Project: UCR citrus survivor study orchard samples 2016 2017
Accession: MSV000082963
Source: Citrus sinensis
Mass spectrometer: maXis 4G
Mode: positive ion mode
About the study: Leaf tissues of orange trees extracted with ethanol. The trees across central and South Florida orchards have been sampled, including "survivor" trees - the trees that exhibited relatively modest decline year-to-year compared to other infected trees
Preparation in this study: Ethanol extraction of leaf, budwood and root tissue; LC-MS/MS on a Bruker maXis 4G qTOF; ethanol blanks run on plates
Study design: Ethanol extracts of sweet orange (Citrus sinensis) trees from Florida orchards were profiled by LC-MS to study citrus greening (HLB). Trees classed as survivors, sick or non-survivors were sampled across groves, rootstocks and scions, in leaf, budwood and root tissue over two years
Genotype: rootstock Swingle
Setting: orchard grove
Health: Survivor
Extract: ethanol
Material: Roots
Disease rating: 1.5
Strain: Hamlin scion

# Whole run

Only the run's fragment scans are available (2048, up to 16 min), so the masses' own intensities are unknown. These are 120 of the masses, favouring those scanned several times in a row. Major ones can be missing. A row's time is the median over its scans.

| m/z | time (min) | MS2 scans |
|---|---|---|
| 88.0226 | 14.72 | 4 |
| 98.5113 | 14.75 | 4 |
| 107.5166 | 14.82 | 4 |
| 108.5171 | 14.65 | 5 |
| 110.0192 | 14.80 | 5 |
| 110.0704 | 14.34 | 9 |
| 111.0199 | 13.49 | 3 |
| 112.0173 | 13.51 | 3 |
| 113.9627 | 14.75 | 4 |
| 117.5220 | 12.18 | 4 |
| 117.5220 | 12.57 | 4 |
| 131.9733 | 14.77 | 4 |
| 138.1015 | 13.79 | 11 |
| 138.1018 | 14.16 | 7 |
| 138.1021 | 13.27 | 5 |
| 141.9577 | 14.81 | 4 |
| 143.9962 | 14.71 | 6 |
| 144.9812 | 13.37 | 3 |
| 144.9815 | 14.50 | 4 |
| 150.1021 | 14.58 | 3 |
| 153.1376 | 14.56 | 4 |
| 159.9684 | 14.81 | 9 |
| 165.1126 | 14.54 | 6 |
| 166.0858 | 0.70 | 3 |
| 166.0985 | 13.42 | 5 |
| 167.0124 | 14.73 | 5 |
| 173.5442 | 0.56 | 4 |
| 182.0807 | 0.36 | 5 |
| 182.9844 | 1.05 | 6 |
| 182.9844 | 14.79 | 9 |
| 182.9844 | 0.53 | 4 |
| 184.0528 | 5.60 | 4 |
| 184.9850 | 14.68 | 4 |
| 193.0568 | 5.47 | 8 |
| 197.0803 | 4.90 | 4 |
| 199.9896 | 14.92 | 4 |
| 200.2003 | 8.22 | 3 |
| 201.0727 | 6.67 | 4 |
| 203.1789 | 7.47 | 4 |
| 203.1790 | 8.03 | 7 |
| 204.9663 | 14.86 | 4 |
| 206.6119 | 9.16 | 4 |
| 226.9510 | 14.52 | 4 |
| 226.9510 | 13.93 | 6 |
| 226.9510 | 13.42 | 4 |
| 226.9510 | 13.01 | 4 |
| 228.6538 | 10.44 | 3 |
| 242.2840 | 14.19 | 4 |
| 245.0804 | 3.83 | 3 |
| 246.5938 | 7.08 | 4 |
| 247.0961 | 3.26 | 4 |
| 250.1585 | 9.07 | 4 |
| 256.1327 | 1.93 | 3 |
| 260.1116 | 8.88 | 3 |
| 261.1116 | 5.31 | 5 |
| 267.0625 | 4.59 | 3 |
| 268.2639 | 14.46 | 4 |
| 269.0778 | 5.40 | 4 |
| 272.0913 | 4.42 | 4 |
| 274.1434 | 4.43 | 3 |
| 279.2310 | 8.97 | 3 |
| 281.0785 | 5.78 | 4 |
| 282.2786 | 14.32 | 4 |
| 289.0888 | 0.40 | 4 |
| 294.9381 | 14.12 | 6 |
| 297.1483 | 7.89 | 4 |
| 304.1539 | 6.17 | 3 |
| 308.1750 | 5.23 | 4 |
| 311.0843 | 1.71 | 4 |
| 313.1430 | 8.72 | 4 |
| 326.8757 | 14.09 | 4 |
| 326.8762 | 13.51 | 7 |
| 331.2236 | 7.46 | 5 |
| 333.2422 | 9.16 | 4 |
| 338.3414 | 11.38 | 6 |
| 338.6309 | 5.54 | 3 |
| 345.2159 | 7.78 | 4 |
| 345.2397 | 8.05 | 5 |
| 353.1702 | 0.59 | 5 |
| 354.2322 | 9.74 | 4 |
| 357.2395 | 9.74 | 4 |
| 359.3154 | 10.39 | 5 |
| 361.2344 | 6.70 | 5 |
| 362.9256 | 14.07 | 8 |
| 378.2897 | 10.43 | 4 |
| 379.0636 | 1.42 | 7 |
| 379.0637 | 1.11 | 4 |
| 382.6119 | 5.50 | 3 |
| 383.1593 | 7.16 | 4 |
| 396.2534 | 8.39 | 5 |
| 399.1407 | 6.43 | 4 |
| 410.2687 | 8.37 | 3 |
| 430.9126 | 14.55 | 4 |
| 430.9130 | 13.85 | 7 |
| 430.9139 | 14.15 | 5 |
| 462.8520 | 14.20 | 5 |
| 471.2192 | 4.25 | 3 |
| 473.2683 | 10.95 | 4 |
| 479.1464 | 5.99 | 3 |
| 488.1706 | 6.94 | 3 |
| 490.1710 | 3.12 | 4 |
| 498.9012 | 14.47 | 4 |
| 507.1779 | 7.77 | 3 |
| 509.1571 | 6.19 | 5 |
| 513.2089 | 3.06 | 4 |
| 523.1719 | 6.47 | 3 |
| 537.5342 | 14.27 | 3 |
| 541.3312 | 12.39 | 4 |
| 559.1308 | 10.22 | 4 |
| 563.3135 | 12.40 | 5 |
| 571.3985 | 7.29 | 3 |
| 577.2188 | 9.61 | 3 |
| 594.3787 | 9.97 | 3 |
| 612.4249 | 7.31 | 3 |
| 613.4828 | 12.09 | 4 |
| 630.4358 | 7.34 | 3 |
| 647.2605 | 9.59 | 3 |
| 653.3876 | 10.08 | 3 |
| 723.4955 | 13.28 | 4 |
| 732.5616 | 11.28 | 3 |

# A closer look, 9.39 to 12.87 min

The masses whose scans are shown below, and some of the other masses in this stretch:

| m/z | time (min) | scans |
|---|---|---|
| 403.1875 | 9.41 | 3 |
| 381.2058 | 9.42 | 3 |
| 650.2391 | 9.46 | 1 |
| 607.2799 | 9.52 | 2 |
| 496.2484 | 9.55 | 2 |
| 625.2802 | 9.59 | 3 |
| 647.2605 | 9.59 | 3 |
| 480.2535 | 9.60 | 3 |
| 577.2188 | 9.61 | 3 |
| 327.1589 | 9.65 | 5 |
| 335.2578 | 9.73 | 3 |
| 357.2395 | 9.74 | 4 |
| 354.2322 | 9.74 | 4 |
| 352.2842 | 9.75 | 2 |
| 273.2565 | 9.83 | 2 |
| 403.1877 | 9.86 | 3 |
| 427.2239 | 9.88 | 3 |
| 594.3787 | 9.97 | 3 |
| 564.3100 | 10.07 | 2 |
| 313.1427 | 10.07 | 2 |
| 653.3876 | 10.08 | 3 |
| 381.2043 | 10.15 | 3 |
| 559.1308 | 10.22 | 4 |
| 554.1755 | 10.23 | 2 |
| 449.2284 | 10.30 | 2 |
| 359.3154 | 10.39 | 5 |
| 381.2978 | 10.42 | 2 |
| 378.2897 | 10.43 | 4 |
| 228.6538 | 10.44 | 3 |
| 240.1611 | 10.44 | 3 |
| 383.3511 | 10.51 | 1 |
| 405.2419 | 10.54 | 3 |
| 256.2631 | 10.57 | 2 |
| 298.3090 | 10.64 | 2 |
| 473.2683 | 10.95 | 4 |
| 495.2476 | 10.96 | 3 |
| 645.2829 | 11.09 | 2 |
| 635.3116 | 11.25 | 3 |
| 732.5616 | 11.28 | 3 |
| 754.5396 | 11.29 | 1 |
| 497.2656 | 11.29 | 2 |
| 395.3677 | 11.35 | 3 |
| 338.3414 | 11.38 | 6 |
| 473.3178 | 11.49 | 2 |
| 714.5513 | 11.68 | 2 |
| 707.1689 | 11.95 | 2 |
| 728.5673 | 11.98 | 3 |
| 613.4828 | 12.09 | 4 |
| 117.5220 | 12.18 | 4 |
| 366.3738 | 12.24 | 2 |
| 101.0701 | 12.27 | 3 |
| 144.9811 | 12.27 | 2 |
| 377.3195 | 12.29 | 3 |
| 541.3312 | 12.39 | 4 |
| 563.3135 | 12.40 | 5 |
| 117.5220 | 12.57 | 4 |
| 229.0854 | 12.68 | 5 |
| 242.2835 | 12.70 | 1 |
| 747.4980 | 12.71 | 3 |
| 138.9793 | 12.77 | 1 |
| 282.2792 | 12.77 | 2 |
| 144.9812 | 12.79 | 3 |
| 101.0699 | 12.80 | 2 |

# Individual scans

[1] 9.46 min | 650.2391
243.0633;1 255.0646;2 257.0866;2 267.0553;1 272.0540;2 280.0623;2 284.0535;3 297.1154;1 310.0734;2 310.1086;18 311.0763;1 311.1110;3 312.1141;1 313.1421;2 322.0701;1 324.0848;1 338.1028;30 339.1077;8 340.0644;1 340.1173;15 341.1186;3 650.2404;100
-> Composition C38H36NO9+; not identified further.
Peak assignments: 255.0646 C15H11O4+ | 257.0866 C8H17O9+ | 272.0540 C14H10NO5+ | 280.0623 C16H10NO4+ | 284.0535 C15H10NO5+ | 297.1154 C11H21O9+ | 310.0734 C17H12NO5+ | 310.1086 C18H16NO4+ | 313.1421 C19H21O4+ | 324.0848 C18H14NO5+ | 338.1028 C19H16NO5+ | 340.1173 C19H18NO5+ | 650.2404 C38H36NO9+ (precursor)

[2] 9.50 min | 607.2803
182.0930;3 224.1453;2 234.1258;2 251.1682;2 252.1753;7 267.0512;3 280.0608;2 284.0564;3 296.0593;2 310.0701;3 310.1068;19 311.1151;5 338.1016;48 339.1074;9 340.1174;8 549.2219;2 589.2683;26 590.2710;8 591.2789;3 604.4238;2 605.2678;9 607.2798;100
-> Best ion formula, uncertain: C37H39N2O6+.
Peak assignments: 234.1258 C17H16N+ | 252.1753 C18H22N+ | 280.0608 C16H10NO4+ | 284.0564 C15H10NO5+ | 310.0701 C17H12NO5+ | 310.1068 C18H16NO4+ | 338.1016 C19H16NO5+ | 340.1174 C19H18NO5+ | 549.2219 C35H33O6+ (C2H6N2 lost) | 589.2683 C37H37N2O5+ (H2O lost) | 607.2798 C37H39N2O6+ (precursor)

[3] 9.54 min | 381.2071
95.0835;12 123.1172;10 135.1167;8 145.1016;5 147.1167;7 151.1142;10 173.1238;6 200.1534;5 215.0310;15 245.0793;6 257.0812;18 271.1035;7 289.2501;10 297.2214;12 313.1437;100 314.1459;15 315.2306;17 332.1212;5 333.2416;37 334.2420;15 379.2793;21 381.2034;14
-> Best ion formula, uncertain: C24H29O4+. This scan alone may not settle the call.

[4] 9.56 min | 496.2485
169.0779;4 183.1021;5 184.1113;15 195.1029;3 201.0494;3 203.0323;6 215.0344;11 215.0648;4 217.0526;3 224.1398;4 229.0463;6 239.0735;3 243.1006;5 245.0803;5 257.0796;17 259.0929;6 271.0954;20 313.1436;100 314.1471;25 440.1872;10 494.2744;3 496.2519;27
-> Best ion formula, uncertain: C32H34NO4+.
Peak assignments: 183.1021 C10H15O3+ | 184.1113 C13H14N+ | 203.0323 C11H7O4+ | 215.0344 C12H7O4+ | 243.1006 C15H15O3+ | 245.0803 C14H13O4+ | 257.0796 C15H13O4+ | 271.0954 C16H15O4+ | 313.1436 C19H21O4+ | 440.1872 C28H26NO4+ (C4H8 lost) | 496.2519 C32H34NO4+ (precursor)

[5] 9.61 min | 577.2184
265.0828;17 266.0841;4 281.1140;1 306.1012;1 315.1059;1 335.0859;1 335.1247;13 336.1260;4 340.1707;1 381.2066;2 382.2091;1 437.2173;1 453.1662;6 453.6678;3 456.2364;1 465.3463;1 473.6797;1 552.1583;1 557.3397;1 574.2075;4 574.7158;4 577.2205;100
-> Ion C34H34NaO7+, likely [M+Na]+ of C34H34O7; structure open. Class: Coumarins and derivatives.
Peak assignments: 265.0828 C15H14NaO3+ | 281.1140 C16H18NaO3+ | 335.0859 C18H16NaO5+ | 381.2066 C24H29O4+ | 577.2205 C34H34NaO7+ (precursor)
Chance of each structure for C34H34O7 [M+Na]+: C=CC(C)(C)c1c2c3c(c4ccc(=O)oc14)OC(C)(C=Cc1c(OC)ccc4ccc(=O)oc14)CC3CC(C)(C)O2: 0.12 | C=CC(C)(C)c1c2c3c(c4ccc(=O)oc14)OC(C)(C=Cc1cc4ccc(=O)oc4cc1OC)CC3CC(C)(C)O2 (in silico): 0.07 | not listed: 0.81

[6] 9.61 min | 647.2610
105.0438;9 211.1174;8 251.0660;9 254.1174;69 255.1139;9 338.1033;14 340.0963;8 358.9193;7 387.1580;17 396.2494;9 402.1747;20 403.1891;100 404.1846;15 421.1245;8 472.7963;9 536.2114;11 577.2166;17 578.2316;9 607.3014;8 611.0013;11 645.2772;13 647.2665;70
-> Ion C38H40NaO8+, likely [M+Na]+ of C38H40O8; structure open. Class: Coumarins and derivatives. This scan alone may not settle the call.
Peak assignments: 211.1174 C8H19O6+ | 251.0660 C14H12NaO3+ | 647.2665 C38H40NaO8+ (precursor)
Chance of each structure for C38H40O8 [M+Na]+: C=CC(C)(C)c1cc2c(OC3c4c(ccc5ccc(=O)oc45)OC(C)(C)C3O)c3c(c(C(C)(C)C=C)c2oc1=O)OC(C)(C)C=C3: 0.27 | not listed: 0.73

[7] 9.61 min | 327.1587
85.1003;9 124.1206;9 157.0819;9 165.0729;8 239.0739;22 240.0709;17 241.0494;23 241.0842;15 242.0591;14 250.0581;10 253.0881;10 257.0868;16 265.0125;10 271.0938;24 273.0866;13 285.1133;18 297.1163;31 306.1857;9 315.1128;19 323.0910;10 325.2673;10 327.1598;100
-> Ion C20H23O4+, likely [M+H]+ of C20H22O4; structure open.

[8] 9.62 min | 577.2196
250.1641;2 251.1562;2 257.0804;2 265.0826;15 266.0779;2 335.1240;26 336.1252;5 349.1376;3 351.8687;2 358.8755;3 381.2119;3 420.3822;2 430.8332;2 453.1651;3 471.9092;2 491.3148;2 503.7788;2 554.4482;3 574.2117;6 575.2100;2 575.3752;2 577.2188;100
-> Ion C34H34NaO7+, likely [M+Na]+ of C34H34O7; structure open. Class: Coumarins and derivatives. This scan alone may not settle the call.
Peak assignments: 257.0804 C15H13O4+ | 265.0826 C15H14NaO3+ | 335.1240 C19H20NaO4+ | 349.1376 C20H22NaO4+ | 577.2188 C34H34NaO7+ (precursor)
Chance of each structure for C34H34O7 [M+Na]+: C=CC(C)(C)c1c2c3c(c4ccc(=O)oc14)OC(C)(C=Cc1c(OC)ccc4ccc(=O)oc14)CC3CC(C)(C)O2: 0.11 | C=CC(C)(C)c1c2c3c(c4ccc(=O)oc14)OC(C)(C=Cc1cc4ccc(=O)oc4cc1OC)CC3CC(C)(C)O2 (in silico): 0.06 | not listed: 0.83

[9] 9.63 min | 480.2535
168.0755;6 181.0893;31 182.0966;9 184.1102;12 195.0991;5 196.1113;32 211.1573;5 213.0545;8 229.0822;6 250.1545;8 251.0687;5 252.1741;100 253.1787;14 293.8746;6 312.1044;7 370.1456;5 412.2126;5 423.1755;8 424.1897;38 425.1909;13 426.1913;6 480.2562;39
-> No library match. Formula candidates: C24H38N3O5S+, score 0.10. Precursor loses C4H8 to 424.1897.

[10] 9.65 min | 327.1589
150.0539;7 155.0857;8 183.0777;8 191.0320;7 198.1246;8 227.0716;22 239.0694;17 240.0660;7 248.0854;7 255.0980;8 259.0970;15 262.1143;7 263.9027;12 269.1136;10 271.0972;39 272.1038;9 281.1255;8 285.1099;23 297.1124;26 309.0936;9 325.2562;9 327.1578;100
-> Composition C20H23O4+; not identified further.

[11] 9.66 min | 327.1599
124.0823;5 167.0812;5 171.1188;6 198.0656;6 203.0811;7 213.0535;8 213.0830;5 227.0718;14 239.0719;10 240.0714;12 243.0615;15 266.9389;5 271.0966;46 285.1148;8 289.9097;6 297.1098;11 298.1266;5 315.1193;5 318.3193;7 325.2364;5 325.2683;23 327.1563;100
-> Best ion formula, uncertain: C20H23O4+.

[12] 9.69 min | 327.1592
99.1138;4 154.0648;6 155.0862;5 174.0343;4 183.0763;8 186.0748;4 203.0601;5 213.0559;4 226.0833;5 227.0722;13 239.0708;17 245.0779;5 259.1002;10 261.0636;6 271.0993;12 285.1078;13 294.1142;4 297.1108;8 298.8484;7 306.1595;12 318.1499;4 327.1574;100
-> Composition C20H23O4+; not identified further.

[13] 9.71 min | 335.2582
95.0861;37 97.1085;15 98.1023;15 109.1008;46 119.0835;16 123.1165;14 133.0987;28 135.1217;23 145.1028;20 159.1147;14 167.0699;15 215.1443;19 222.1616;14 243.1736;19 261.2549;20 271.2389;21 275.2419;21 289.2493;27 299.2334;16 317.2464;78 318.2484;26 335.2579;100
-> Composition C21H35O3+; not identified further.

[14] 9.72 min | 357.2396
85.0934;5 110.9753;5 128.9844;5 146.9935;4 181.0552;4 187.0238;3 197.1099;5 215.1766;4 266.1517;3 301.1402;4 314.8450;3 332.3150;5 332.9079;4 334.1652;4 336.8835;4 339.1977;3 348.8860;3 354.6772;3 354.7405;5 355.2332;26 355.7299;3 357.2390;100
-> Composition C21H34NaO3+; not identified further. Another ion of the same compound would help confirm this.

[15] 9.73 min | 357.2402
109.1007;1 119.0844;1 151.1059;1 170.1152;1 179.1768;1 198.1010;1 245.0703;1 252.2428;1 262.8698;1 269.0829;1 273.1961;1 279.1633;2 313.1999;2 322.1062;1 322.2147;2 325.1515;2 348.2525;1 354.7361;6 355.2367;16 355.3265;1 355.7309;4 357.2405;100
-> Composition C21H34NaO3+; not identified further. Another ion of the same compound would help confirm this.

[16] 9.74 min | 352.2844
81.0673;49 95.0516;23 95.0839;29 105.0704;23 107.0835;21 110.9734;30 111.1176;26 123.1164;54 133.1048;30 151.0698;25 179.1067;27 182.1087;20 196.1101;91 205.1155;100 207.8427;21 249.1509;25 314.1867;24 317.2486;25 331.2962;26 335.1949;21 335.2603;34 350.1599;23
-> Composition C21H38NO3+; not identified further. Some main peaks are unassigned, so the spectrum may be mixed.

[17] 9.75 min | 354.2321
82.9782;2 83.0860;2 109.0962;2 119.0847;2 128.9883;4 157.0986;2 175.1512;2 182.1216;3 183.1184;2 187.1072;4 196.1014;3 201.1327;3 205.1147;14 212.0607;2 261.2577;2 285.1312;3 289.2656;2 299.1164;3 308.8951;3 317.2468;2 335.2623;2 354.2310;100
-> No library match. No confident formula. Fragments with one fitting formula: 83.0860 C6H11+.

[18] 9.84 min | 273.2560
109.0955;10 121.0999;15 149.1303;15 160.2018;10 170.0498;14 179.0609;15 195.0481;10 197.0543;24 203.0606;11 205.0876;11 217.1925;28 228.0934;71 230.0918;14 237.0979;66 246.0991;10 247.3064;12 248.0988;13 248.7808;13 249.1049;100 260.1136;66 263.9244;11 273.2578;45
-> Composition C20H33+; not identified further. This scan alone may not settle the call. Some main peaks are unassigned, so the spectrum may be mixed.

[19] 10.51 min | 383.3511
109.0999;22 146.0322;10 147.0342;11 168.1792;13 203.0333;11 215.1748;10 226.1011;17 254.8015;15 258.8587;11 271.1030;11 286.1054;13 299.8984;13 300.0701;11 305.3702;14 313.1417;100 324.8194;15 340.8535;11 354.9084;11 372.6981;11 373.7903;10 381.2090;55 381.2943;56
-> Best ion formula, uncertain: C24H47O3+. Another ion of the same compound would help confirm this. Some main peaks are unassigned, so the spectrum may be mixed.

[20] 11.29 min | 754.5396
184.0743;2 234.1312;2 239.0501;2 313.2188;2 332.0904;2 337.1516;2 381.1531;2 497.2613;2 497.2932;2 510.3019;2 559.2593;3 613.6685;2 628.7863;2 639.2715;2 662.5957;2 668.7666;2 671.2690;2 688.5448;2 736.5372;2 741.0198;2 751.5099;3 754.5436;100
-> Fragments are those of a phosphatidylcholine. Mass fits PC 34:4, C42H76NO8P, as [M+H]+.
Peak assignments: 234.1312 C10H20NO5+ | 497.2613 C26H42O7P+ | 754.5436 C42H77NO8P+ (precursor)

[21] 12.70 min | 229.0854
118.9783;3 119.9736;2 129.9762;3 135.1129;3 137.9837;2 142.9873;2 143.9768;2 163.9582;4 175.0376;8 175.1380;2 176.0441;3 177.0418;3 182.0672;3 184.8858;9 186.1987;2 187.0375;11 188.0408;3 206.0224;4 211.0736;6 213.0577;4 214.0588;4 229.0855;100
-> Composition C14H13O3+; not identified further.

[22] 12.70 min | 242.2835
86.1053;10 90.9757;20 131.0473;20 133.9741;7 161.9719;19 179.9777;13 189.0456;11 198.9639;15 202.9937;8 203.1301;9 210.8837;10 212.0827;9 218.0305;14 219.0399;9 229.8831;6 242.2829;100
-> Best ion formula, uncertain: C16H36N+. This scan alone may not settle the call.

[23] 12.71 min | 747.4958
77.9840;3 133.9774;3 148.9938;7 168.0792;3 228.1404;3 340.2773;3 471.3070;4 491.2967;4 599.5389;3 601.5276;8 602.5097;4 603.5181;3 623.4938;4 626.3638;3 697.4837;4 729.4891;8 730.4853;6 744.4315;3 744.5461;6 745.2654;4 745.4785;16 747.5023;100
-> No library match. No confident formula. Precursor loses H2O to 729.4891.

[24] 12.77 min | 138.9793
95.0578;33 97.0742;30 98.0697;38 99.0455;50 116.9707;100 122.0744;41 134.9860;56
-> Likely inorganic or metal-containing ion. This scan alone may not settle the call.

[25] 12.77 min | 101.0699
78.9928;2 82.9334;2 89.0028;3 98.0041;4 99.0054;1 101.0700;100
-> Best ion formula, uncertain: C4H9N2O+. This scan alone may not settle the call.

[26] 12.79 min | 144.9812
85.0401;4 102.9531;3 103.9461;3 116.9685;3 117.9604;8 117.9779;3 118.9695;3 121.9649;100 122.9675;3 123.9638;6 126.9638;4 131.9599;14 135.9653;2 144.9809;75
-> Likely inorganic or metal-containing ion.

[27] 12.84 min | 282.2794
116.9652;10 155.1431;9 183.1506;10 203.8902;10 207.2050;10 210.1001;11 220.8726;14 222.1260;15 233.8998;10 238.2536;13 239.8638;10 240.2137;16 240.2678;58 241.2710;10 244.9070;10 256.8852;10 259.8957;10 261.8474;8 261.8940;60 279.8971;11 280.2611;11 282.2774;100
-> Best ion formula, uncertain: C18H36NO+.

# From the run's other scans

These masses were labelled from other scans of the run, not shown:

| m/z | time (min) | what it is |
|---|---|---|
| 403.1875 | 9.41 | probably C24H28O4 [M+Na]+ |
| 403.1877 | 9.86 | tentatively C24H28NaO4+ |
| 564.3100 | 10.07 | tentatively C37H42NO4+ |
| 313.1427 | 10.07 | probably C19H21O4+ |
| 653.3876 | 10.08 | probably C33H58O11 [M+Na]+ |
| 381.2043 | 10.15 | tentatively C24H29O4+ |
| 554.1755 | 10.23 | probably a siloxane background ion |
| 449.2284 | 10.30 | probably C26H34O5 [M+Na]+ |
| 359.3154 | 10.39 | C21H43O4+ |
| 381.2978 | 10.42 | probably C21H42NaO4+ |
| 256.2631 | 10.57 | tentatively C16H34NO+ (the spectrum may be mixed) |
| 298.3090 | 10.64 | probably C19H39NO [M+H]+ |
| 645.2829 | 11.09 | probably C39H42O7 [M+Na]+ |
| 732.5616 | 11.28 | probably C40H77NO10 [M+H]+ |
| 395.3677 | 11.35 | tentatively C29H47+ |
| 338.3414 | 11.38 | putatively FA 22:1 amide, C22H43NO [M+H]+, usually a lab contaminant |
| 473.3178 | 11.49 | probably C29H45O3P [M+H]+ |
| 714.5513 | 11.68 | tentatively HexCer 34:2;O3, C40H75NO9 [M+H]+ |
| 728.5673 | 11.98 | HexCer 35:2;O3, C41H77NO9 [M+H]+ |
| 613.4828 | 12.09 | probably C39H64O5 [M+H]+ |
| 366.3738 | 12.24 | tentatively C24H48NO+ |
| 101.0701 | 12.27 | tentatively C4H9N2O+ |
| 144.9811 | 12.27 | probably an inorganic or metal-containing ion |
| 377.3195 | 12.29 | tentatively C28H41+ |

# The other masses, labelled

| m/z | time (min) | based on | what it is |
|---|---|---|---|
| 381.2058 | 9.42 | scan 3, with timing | probably [M+H]+ of the molecule that gives 403.1875 (C24H28O4) |
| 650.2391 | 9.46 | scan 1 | C38H36NO9+ |
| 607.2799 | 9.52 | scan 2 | tentatively C37H39N2O6+ |
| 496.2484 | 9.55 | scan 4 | tentatively C32H34NO4+ |
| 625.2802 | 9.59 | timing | probably [M+H]+ of the molecule that gives 647.2605 (C38H40O8) |
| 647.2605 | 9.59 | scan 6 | probably C38H40O8 [M+Na]+ |
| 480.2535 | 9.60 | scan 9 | unlabelled |
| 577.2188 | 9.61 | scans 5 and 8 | probably C34H34O7 [M+Na]+ |
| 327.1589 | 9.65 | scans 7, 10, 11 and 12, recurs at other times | probably C20H22O4 [M+H]+ (perhaps background, or a peak's tail) |
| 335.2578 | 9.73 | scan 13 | probably C21H35O3+ |
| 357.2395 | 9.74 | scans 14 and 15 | probably C21H34NaO3+ |
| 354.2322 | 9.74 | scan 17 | unlabelled |
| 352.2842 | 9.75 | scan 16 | probably C21H38NO3+ (the spectrum may be mixed) |
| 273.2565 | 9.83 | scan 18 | probably C20H33+ (the spectrum may be mixed) |
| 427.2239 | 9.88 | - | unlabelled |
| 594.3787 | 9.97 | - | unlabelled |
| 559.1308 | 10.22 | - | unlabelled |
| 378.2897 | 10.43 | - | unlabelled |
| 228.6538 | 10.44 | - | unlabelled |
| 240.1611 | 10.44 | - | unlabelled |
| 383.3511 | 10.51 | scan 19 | tentatively C24H47O3+ (the spectrum may be mixed) |
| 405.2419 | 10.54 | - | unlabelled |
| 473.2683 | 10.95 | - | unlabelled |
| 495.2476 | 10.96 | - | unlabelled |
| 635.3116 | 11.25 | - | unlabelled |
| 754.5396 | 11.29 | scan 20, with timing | PC 34:4, C42H76NO8P [M+H]+, though it may just be [M+Na]+ of the molecule that gives 732.5616 (C40H77NO10) |
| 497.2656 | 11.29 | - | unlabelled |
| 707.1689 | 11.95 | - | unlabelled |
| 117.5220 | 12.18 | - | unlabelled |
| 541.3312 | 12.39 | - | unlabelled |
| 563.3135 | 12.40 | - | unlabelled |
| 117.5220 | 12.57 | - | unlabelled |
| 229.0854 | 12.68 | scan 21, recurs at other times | probably C14H13O3+ (perhaps background, or a peak's tail) |
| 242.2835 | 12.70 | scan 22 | tentatively C16H36N+ |
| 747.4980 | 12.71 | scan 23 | unlabelled |
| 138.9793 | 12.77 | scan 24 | probably an inorganic or metal-containing ion |
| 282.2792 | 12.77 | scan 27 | tentatively C18H36NO+ |
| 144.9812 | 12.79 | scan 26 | probably an inorganic or metal-containing ion |
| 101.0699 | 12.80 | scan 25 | tentatively C4H9N2O+ |

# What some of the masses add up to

- At 9.41 min, 2 masses probably come from one molecule, C24H28O4: 403.1875 [M+Na]+ and 381.2058 [M+H]+.
- At 9.59 min, 2 masses probably come from one molecule, C38H40O8: 647.2605 [M+Na]+ and 625.2802 [M+H]+.